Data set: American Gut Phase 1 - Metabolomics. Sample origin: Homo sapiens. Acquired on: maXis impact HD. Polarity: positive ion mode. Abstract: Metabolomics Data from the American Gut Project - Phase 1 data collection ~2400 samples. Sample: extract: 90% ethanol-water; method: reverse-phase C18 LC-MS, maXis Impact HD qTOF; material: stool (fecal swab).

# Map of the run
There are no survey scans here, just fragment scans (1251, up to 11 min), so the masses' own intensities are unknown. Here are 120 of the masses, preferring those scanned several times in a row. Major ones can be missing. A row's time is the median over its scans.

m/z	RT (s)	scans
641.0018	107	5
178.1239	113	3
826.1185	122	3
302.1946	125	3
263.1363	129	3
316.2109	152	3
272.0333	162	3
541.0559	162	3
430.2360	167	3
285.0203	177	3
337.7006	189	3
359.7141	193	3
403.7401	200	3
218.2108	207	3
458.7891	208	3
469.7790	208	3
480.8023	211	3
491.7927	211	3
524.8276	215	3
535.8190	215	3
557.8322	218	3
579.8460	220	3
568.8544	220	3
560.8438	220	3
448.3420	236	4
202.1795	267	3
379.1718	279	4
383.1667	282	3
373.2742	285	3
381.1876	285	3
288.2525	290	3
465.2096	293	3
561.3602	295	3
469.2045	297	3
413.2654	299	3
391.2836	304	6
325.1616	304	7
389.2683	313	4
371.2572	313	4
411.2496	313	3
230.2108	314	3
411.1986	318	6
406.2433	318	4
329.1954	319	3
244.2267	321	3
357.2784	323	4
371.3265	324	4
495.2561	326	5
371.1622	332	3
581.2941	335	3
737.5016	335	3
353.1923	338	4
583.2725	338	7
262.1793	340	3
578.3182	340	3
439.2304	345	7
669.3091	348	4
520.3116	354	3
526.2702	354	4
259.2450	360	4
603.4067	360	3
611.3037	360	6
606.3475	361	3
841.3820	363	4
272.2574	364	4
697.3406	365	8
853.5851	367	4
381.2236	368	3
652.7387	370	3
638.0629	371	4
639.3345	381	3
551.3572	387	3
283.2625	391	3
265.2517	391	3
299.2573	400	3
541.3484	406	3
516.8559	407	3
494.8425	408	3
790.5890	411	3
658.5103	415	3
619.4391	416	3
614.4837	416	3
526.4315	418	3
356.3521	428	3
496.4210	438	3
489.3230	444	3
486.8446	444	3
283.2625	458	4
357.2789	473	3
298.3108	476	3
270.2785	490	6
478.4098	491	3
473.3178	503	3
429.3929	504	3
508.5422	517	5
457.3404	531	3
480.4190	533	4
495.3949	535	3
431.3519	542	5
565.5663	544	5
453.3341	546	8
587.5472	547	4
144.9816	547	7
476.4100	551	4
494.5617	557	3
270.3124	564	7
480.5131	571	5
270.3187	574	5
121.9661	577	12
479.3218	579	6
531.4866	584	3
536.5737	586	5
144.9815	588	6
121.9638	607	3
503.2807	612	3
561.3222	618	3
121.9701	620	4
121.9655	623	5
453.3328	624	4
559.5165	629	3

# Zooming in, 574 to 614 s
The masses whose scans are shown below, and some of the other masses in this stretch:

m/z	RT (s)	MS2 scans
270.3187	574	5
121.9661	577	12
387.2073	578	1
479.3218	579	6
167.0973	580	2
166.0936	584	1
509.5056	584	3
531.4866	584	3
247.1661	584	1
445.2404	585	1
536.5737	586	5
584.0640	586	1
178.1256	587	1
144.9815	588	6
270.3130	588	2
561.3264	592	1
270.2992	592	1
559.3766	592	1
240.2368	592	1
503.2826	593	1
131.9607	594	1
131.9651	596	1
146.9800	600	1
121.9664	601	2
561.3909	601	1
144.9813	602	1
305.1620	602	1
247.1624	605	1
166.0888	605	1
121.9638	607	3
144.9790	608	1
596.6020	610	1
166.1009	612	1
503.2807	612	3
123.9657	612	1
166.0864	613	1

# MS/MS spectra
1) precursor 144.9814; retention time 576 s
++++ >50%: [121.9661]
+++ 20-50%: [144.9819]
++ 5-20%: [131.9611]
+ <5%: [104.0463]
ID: Likely inorganic or metal-containing ion. Estimated probability 0.80.

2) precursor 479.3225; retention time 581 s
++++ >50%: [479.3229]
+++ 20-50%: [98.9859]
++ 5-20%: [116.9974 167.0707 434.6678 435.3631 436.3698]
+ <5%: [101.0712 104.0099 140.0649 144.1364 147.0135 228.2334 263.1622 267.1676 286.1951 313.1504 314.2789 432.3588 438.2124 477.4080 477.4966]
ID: Low-mass fragments fit 167.0707 C9H11O3+, 101.0712 C4H9N2O+.

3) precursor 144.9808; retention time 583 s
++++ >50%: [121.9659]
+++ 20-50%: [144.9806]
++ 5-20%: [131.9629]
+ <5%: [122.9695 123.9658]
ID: Likely inorganic or metal-containing ion. Estimated probability 0.80.

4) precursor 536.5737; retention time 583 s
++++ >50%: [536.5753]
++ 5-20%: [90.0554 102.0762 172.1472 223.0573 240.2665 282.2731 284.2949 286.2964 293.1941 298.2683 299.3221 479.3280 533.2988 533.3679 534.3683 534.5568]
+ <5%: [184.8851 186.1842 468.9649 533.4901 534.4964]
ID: Ion formula probably C36H74NO+. This scan alone may not settle the call.

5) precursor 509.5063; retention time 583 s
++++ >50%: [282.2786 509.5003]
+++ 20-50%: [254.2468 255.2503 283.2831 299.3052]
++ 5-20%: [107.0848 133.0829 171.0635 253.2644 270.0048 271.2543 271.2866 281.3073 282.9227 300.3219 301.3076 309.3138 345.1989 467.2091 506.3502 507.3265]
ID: Ion formula probably C32H65N2O2+. This scan alone may not settle the call. Estimated probability 0.77.
Assigned peaks: 509.5003: C32H65N2O2+ (precursor) | 309.3138: C21H41O+ | 299.3052: C18H39N2O+ | 282.2786: C18H36NO+ | 254.2468: C16H32NO+ | 253.2644: C16H33N2+ | 107.0848: C8H11+
Candidates for C32H64N2O2 [M+H]+, with the chance of each: N-[2-(tetradecanoylamino)ethyl]hexadecanamide, CCCCCCCCCCCCCCCC(=O)NCCNC(=O)CCCCCCCCCCCCC 11% | N-[4-(tetradecanoylamino)butyl]tetradecanamide, CCCCCCCCCCCCCC(=O)NCCCCNC(=O)CCCCCCCCCCCCC 3% | none of these 86%

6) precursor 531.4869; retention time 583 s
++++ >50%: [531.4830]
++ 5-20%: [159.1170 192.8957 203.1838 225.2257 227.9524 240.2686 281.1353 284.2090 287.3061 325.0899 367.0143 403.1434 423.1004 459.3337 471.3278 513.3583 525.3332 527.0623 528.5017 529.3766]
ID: Ion formula probably C32H64N2NaO2+. Another ion of the same compound would help confirm this.

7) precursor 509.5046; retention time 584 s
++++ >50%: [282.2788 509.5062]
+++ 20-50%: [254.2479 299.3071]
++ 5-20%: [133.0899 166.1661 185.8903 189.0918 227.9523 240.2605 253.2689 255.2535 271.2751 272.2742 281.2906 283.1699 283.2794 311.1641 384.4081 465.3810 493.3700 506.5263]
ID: Ion formula probably C32H65N2O2+.

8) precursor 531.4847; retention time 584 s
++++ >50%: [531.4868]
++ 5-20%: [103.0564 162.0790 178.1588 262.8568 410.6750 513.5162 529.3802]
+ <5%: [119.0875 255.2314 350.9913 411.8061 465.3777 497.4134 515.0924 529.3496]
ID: Ion formula probably C32H64N2NaO2+. Another ion of the same compound would help confirm this.

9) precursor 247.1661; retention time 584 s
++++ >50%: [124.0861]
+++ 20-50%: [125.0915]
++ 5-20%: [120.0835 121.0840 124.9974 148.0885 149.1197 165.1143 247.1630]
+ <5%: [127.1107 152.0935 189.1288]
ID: Ion formula probably C12H19N6+. This scan alone may not settle the call. Estimated probability 0.90.
Assigned peaks: 152.0935: C6H10N5+ (C6H9N lost) | 124.0861: C6H10N3+

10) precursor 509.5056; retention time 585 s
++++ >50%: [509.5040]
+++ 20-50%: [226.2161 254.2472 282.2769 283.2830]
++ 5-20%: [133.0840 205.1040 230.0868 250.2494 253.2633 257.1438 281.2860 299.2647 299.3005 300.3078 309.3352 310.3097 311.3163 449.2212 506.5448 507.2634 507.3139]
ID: Ion formula probably C32H65N2O2+. This scan alone may not settle the call.

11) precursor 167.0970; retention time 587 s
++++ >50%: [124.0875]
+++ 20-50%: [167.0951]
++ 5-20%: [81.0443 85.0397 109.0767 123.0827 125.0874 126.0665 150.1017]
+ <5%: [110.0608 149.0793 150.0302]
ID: Precursor loses C2H2O to 125.0874.

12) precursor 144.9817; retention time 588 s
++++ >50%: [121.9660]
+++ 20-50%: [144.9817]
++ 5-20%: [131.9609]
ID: Likely inorganic or metal-containing ion. Estimated probability 0.80.

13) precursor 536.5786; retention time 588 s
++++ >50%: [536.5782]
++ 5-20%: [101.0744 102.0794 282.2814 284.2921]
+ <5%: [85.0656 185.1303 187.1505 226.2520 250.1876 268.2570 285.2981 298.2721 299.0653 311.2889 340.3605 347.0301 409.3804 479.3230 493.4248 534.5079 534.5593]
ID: Ion formula probably C36H74NO+. This scan alone may not settle the call.

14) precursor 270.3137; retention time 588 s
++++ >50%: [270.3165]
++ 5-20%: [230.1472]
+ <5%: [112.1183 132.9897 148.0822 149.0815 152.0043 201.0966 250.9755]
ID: Ion formula probably C18H40N+. This scan alone may not settle the call.

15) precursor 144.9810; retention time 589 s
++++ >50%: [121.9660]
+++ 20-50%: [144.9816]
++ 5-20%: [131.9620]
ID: Likely inorganic or metal-containing ion. Estimated probability 0.80.

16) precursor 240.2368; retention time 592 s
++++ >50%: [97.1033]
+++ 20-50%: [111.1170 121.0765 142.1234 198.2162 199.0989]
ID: No confident match or formula.

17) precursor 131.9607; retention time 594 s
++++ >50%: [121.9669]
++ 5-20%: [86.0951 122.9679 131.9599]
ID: Likely inorganic or metal-containing ion. Estimated probability 0.80.

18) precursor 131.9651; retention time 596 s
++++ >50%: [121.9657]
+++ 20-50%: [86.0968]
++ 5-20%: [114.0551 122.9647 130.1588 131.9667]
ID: Unassigned.

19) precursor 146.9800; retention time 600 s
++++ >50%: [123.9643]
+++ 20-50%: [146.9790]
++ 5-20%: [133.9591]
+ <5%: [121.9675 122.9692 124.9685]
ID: Likely inorganic or metal-containing ion. Estimated probability 0.80.

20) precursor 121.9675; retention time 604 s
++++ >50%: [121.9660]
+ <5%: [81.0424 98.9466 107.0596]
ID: Likely inorganic or metal-containing ion. This scan alone may not settle the call. Estimated probability 0.69.

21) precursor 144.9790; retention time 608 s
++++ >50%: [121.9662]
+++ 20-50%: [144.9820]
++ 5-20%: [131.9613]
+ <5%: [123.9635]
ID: Likely inorganic or metal-containing ion. This scan alone may not settle the call. Estimated probability 0.54.

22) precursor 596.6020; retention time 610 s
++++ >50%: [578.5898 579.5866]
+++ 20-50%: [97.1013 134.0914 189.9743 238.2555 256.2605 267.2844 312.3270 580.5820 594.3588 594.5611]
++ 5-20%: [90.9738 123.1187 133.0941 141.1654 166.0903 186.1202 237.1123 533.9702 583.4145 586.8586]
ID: Precursor loses H2O to 578.5898. Low-mass fragments fit 97.1013 C7H13+.

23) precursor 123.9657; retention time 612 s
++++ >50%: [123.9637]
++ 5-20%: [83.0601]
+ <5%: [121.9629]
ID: Likely inorganic or metal-containing ion. This scan alone may not settle the call. Estimated probability 0.72.

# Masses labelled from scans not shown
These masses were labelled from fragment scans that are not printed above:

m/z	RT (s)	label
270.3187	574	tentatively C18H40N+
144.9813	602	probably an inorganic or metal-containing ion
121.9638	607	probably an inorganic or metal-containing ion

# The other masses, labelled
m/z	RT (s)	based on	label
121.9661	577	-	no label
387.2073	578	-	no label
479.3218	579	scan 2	no label
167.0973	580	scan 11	no label
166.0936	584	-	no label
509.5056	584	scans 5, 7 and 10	tentatively C32H65N2O2+
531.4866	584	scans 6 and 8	tentatively C32H64N2NaO2+
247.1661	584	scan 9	tentatively C12H19N6+
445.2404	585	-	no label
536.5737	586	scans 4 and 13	tentatively C36H74NO+
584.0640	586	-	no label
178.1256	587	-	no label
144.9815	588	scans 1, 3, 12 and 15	probably an inorganic or metal-containing ion
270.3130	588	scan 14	tentatively C18H40N+
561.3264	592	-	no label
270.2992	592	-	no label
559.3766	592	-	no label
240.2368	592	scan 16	no label
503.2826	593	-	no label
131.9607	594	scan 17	probably an inorganic or metal-containing ion
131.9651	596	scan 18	no label
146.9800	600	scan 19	probably an inorganic or metal-containing ion
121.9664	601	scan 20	probably an inorganic or metal-containing ion
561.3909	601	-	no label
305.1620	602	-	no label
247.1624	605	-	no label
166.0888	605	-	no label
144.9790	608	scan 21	probably an inorganic or metal-containing ion
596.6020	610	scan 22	no label
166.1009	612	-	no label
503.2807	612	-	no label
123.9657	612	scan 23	probably an inorganic or metal-containing ion
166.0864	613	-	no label